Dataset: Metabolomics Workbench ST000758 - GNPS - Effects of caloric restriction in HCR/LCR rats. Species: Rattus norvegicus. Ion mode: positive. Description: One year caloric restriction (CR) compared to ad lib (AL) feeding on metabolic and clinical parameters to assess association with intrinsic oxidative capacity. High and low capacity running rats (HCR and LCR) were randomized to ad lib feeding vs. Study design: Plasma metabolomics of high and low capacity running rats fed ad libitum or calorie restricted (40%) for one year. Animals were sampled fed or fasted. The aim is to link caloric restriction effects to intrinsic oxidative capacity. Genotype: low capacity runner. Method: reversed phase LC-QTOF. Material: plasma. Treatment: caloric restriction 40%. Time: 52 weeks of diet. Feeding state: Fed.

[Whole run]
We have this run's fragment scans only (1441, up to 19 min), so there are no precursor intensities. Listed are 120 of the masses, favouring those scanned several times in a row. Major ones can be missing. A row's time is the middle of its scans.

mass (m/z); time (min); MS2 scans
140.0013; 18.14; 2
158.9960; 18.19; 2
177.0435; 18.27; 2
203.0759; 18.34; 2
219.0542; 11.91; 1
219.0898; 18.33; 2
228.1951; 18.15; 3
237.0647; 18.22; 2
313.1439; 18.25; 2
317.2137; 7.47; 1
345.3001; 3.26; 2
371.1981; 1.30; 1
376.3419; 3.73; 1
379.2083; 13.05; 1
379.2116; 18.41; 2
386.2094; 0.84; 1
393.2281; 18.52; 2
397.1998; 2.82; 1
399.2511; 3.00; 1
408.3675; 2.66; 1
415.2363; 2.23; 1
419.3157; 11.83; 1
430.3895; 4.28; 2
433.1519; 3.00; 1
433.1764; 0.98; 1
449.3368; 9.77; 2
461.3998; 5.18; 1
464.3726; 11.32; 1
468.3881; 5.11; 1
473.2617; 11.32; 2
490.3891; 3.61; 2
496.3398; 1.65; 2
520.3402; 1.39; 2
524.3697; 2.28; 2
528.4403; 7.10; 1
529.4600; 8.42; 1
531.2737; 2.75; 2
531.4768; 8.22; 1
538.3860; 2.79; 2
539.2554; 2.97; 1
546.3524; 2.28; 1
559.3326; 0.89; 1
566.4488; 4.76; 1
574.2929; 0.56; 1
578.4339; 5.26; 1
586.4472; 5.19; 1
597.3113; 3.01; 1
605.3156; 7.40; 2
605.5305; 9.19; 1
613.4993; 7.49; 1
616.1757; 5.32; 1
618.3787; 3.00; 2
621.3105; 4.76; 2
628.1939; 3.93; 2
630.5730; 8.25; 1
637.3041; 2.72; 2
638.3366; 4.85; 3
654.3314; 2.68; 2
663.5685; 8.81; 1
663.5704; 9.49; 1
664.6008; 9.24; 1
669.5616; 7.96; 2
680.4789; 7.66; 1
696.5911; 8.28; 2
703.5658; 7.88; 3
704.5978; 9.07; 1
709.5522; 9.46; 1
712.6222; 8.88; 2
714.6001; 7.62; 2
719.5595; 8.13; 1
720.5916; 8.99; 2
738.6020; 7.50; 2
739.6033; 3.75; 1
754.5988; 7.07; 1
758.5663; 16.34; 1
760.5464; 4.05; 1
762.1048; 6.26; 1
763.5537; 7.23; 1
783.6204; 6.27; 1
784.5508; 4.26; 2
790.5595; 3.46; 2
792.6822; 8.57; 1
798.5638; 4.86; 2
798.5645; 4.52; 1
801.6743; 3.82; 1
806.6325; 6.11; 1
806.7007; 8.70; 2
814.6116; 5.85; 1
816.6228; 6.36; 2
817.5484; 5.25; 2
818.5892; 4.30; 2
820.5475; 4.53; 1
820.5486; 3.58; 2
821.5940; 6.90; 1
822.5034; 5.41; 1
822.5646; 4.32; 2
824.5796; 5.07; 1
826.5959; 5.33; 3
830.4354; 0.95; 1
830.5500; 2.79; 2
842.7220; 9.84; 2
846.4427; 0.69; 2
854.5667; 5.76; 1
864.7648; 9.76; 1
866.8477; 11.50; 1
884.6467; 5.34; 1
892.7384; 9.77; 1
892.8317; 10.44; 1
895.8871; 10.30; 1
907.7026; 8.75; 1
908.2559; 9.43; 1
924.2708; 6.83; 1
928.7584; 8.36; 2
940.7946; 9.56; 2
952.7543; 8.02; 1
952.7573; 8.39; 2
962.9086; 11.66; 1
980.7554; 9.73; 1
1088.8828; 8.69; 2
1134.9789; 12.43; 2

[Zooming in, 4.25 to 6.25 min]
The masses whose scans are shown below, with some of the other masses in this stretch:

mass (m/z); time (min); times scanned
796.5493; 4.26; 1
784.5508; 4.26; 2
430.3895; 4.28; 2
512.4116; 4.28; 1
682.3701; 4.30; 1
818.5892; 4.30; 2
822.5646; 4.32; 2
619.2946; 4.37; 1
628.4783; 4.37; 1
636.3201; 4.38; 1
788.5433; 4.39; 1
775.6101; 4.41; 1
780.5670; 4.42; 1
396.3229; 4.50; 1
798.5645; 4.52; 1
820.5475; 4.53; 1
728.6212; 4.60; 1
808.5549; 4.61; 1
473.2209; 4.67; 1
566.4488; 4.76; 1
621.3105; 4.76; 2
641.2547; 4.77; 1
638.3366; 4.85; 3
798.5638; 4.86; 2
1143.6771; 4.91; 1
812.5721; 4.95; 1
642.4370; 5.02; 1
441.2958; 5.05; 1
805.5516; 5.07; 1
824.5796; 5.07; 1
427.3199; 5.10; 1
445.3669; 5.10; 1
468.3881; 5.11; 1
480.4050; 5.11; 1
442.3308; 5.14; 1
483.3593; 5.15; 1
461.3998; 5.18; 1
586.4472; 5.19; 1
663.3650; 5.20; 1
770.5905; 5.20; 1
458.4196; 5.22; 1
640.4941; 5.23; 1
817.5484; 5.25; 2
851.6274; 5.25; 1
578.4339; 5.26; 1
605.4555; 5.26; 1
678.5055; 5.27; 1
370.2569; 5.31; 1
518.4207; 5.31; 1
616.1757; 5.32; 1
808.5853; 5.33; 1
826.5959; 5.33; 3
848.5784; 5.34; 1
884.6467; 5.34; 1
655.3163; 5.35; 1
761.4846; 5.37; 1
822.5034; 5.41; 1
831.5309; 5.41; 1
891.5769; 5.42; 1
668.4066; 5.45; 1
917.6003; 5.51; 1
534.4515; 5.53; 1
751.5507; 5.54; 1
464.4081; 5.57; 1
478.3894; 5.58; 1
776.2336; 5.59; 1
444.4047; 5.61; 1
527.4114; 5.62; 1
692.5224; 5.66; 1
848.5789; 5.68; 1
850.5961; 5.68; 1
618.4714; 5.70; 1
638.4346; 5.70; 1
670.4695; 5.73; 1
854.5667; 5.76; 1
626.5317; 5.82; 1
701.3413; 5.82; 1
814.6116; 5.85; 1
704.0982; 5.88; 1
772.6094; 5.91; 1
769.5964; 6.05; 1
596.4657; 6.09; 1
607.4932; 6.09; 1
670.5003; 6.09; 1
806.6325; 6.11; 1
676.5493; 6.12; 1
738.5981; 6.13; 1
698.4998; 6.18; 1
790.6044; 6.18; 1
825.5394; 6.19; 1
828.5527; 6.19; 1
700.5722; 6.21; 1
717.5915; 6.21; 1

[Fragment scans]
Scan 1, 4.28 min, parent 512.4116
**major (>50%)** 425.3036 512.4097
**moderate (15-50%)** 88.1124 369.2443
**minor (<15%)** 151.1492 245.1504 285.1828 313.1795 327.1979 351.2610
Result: Fragments with one fitting formula: 151.1492 C11H19+, 88.1124 C5H14N+. Formula: undetermined. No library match.

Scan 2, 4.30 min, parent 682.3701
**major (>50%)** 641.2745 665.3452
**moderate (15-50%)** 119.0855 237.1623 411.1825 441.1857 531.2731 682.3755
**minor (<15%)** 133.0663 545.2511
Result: Mass differences fit NH3 to 665.3452. Fragments with one fitting formula: 119.0855 C9H11+. Formula: undetermined. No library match.

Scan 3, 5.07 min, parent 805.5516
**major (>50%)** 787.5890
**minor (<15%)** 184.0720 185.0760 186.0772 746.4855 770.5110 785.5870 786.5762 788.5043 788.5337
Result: Tentative composition C44H80NNaO8P+. The selected precursor is its M+1 isotope peak.

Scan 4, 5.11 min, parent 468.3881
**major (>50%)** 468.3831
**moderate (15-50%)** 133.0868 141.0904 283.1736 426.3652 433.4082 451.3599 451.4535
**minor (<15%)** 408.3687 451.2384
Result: Mass differences fit C2H4O2 to 408.3687. Fragments with one fitting formula: 133.0868 C6H13O3+. Formula: undetermined. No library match.

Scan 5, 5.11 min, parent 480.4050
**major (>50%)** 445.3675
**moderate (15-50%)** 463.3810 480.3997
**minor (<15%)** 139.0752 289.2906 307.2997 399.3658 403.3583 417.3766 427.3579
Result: Fragments: 463.3810 C29H51O4+, 445.3675 C29H49O3+. Tentative composition C29H54NO4+.

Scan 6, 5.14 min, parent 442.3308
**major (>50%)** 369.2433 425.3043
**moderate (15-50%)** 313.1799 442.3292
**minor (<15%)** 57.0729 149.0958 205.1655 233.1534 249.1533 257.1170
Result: Fragments: 425.3043 C28H41O3+, 369.2433 C24H33O3+, 313.1799 C20H25O3+, 257.1170 C16H17O3+. The ion is C28H44NO3+.

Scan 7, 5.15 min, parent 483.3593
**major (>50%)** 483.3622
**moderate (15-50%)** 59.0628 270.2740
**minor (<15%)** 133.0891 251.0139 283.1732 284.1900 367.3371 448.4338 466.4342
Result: Tentative composition C30H47N2O3+. Another ion of the same compound would help confirm this.

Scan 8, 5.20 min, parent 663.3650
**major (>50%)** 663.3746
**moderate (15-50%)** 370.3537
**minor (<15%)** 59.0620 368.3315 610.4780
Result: Tentative composition C35H57N2O6P2+. Another ion of the same compound would help confirm this.

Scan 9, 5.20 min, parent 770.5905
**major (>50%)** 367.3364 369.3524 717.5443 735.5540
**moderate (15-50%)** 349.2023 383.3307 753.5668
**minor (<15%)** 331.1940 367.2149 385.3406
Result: Mass differences fit NH3 to 753.5668, H2O + NH3 to 735.5540. Formula: undetermined. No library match.

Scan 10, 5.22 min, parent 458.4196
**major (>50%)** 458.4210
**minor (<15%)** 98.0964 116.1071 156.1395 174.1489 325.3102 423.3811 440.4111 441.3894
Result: Fragment formulas: 325.3102 C21H41O2+, 174.1489 C9H20NO2+, 156.1395 C9H18NO+. The ion is C27H56NO4+. Likely class: Fatty Acyls.

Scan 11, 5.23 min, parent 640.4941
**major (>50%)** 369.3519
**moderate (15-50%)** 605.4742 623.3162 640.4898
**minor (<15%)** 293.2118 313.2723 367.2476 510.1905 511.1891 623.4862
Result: Assigned product ions: 369.3519 C27H45+, 367.2476 C21H35O5+, 293.2118 C18H29O3+. Tentative composition C40H66NO5+.

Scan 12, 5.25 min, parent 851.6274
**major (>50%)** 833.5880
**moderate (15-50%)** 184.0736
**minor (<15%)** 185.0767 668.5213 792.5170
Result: Tentative composition C48H88N2O8P+. Another ion of the same compound would help confirm this.

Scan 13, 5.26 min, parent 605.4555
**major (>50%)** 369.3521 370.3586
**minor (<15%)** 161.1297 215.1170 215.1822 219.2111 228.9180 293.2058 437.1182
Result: Fragments: 369.3521 C27H45+, 219.2111 C16H27+. The ion is C40H61O4+. Likely class: Steroids and steroid derivatives.

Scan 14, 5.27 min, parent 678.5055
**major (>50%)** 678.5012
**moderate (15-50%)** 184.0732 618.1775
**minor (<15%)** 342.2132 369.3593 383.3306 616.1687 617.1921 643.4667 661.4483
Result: [M+H]+ of PC 28:0, C36H72NO8P (rule-based lipid annotation).

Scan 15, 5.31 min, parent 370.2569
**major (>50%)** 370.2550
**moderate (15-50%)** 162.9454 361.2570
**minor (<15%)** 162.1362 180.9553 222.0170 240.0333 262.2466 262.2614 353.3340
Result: Formula: undetermined. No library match.

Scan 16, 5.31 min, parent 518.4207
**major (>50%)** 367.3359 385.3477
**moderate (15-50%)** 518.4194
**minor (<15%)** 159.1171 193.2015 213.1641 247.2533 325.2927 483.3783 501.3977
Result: Assigned ions: 501.3977 C32H53O4+, 385.3477 C27H45O+, 367.3359 C27H43+, 213.1641 C16H21+, 159.1171 C12H15+. Likely formula C32H52O4 ([M+NH4]+, ion C32H56NO4+).

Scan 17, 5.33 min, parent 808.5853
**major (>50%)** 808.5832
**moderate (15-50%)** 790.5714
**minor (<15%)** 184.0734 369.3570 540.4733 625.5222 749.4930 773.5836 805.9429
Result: Lipid: PC 38:5 (C46H82NO8P, [M+H]+).

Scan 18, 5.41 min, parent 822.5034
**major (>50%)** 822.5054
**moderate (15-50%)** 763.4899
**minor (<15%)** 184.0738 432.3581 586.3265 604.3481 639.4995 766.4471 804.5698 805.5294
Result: Tentative composition C48H69N3NaO7+. Another ion of the same compound would help confirm this.

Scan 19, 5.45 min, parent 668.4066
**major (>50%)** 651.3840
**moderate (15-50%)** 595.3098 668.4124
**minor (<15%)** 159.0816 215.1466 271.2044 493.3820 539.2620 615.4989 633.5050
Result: Peaks explained: 651.3840 C36H56N2NaO5S+, 271.2044 C17H28NaO+, 215.1466 C12H23OS+, 159.0816 C11H11O+. Level 4: C36H59N3O5S | [M+Na]+.

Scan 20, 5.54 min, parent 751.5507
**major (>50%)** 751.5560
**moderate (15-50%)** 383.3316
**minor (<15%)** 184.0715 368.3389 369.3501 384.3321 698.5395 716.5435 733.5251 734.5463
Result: Formula: undetermined. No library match.

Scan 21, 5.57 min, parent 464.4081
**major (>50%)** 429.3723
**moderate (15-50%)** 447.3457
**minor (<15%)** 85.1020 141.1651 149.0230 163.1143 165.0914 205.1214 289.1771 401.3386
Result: Mass differences fit H2O + NH3 to 429.3723. Assigned ions: 429.3723 C29H49O2+, 165.0914 C10H13O2+. Likely formula C29H50O3 ([M+NH4]+, ion C29H54NO3+). Likely class: Prenol lipids.

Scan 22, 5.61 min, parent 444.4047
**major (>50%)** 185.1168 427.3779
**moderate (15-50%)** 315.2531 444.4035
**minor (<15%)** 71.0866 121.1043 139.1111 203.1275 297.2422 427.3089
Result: Assigned product ions: 427.3779 C26H51O4+, 315.2531 C18H35O4+, 203.1275 C10H19O4+, 185.1168 C10H17O3+. The ion is C26H54NO4+.

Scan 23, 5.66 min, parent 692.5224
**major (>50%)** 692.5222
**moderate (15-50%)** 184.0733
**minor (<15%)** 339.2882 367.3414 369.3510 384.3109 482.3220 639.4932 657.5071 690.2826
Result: Peaks explained: 384.3109 C22H42NO4+, 369.3510 C27H45+, 184.0733 C5H15NO4P+. Lipid: PC 29:0 (C37H74NO8P, [M+H]+).

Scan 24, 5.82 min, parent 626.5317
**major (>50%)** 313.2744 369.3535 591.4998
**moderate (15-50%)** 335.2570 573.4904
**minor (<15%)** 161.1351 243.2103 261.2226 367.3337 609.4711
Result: Fragments: 591.4998 C37H67O5+, 573.4904 C37H65O4+, 313.2744 C19H37O3+, 261.2226 C18H29O+, 243.2103 C18H27+. Likely formula C37H68O6 ([M+NH4]+, ion C37H72NO6+).

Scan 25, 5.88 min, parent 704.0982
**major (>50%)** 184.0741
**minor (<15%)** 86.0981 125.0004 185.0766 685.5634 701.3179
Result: Level 4: C21H23F2N5O20 | [M+H]+.

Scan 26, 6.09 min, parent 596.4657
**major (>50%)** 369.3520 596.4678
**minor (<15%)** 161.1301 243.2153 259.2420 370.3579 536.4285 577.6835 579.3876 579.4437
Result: Tentative composition C38H62NO4+. Likely class: Steroids and steroid derivatives. This scan alone may not settle the call.

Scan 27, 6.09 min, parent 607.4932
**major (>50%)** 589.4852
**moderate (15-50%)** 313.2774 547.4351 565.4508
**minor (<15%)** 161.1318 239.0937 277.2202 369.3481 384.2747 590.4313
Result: Mass differences fit H2O to 589.4852. Likely formula C37H66O6 ([M+H]+, ion C37H67O6+). Likely class: Glycerolipids. This scan alone may not settle the call.

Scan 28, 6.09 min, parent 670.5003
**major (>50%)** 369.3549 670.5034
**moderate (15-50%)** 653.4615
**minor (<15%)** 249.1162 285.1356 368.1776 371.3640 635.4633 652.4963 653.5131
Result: Mass differences fit H2O + NH3 to 635.4633. Tentative composition C41H68NO6+. This scan alone may not settle the call.

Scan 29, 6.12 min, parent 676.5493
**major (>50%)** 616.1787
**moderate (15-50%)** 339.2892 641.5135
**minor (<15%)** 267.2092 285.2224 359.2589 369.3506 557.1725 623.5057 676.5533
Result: Mass differences fit H2O + NH3 to 641.5135. Peaks explained: 641.5135 C41H69O5+, 339.2892 C21H39O3+. Tentative composition C41H74NO6+.

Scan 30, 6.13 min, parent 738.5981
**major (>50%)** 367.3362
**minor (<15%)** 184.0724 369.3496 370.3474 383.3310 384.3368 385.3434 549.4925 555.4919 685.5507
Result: Peaks explained: 383.3310 C27H43O+, 367.3362 C27H43+. Tentative composition C47H80NO5+.
Candidates for C47H76O5 [M+NH4]+, with the chance of each:
CCCCCC(O)C=CC1C(=O)CC(O)C1CC=CCCCC(=O)OC1CCC2(C)C(=CCC3C2CCC2(C)C(C(C)CCCC(C)C)CCC32)C1 0.22
none of these 0.78

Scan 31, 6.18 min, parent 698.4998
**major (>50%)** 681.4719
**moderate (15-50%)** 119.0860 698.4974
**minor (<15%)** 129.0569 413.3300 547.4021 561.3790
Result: Tentative composition C42H68NO7+.
Candidates for C42H64O7 [M+NH4]+, with the chance of each:
CCCCCCCCCCCCCCCCCC(=O)OCC(O)C1OC(c2ccc(C)c(C)c2)OC2COC(c3ccc(C)c(C)c3)OC21 0.14
none of these 0.86

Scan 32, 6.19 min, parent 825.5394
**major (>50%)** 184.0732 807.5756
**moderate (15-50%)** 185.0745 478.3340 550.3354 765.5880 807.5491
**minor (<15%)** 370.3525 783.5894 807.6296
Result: Likely formula C44H74NO10P ([M+NH4]+, ion C44H78N2O10P+).

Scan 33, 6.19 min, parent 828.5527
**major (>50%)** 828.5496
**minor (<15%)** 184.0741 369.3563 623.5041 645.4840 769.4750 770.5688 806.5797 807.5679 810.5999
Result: Tentative composition C46H80NNaO8P+. This scan alone may not settle the call.

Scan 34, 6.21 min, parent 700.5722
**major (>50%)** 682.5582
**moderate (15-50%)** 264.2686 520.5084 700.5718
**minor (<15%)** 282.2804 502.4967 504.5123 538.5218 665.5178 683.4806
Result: Fragment formulas: 520.5084 C34H66NO2+, 264.2686 C18H34N+. hexosylceramide; HexCer 18:1;O2/16:0; C40H77NO8; [M+H]+.

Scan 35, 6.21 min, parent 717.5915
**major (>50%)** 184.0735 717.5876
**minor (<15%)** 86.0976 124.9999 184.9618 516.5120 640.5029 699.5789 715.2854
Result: Fragment formulas: 699.5789 C40H80N2O5P+, 184.0735 C5H15NO4P+, 124.9999 C2H6O4P+. [M+H]+ of SM 35:1;O2, C40H81N2O6P (rule-based lipid annotation).

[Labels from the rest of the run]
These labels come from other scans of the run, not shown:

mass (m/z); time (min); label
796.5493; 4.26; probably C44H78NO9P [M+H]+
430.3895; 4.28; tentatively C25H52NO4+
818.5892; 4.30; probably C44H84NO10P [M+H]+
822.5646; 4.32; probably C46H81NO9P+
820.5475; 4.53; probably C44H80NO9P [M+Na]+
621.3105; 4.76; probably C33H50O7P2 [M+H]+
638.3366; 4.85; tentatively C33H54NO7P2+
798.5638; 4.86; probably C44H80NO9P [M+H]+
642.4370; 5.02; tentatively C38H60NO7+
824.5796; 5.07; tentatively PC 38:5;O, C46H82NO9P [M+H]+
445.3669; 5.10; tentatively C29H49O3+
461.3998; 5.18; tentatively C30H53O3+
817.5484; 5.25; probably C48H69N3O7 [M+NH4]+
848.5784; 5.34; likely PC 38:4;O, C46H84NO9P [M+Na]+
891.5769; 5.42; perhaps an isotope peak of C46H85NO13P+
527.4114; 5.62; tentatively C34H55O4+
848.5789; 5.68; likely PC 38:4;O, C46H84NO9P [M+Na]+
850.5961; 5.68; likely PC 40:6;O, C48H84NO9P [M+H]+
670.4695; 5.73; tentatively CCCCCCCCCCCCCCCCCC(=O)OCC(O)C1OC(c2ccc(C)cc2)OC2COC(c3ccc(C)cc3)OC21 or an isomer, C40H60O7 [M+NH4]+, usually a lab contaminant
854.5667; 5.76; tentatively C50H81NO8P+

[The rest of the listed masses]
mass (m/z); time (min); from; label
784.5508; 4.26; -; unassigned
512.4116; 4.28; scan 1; unassigned
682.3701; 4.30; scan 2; unassigned
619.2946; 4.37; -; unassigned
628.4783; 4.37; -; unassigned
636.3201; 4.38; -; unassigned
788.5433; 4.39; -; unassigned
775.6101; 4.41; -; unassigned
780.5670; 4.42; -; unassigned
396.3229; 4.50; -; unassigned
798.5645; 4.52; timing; probably [M+H]+ of the molecule that gives 820.5475 (C44H80NO9P)
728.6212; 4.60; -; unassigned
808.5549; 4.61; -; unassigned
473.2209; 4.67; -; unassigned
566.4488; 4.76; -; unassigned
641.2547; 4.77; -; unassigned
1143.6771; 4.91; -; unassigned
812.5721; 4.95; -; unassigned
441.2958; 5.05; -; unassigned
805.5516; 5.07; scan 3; perhaps an isotope peak of C44H80NNaO8P+
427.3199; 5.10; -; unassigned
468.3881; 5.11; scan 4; unassigned
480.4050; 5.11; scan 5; tentatively C29H54NO4+
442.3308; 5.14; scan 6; C28H44NO3+
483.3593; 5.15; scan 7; tentatively C30H47N2O3+
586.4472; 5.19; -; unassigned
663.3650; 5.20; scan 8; tentatively C35H57N2O6P2+
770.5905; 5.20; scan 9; unassigned
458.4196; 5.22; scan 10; C27H56NO4+
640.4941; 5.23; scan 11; tentatively C40H66NO5+
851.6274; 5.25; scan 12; tentatively C48H88N2O8P+
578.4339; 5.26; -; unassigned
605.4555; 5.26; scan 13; C40H61O4+
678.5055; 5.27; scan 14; PC 28:0, C36H72NO8P [M+H]+
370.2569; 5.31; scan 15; unassigned
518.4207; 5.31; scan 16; probably C32H52O4 [M+NH4]+
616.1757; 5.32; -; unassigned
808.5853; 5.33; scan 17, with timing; PC 38:5, C46H82NO8P [M+H]+, though it may just be [M+H-H2O]+ of the molecule that gives 848.5784 (likely PC 38:4;O)
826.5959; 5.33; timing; probably [M+H]+ of the molecule that gives 848.5784 (likely PC 38:4;O)
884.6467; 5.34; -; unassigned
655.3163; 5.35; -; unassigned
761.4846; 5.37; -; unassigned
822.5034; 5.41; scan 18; tentatively C48H69N3NaO7+
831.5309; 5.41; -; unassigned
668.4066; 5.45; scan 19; probably C36H59N3O5S [M+Na]+
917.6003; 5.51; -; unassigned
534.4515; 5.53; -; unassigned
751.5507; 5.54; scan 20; unassigned
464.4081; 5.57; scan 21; probably C29H50O3 [M+NH4]+
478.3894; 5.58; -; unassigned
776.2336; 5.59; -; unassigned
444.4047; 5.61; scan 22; C26H54NO4+
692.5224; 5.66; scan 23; PC 29:0, C37H74NO8P [M+H]+
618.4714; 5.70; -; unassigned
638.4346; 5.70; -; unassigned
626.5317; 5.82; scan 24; probably C37H68O6 [M+NH4]+
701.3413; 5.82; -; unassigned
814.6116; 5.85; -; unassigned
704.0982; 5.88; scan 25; probably C21H23F2N5O20 [M+H]+
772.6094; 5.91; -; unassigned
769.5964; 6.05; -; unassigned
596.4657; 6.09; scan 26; tentatively C38H62NO4+
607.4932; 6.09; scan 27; probably C37H66O6 [M+H]+
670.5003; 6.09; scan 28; tentatively C41H68NO6+
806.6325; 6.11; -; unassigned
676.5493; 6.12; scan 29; tentatively C41H74NO6+
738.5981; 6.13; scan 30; tentatively C47H80NO5+
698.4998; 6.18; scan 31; tentatively C42H68NO7+
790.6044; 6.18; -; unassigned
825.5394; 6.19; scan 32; probably C44H74NO10P [M+NH4]+
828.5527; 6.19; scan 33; tentatively C46H80NNaO8P+
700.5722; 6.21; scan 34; HexCer 18:1;O2/16:0, C40H77NO8 [M+H]+
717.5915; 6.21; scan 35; SM 35:1;O2, C40H81N2O6P [M+H]+

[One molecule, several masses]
- At 4.53 min, 2 masses probably come from one molecule, C44H80NO9P: 820.5475 [M+Na]+ and 798.5645 [M+H]+.
- At 5.34 min, 2 masses probably come from one molecule, likely PC 38:4;O (C46H84NO9P): 848.5784 [M+Na]+ and 826.5959 [M+H]+.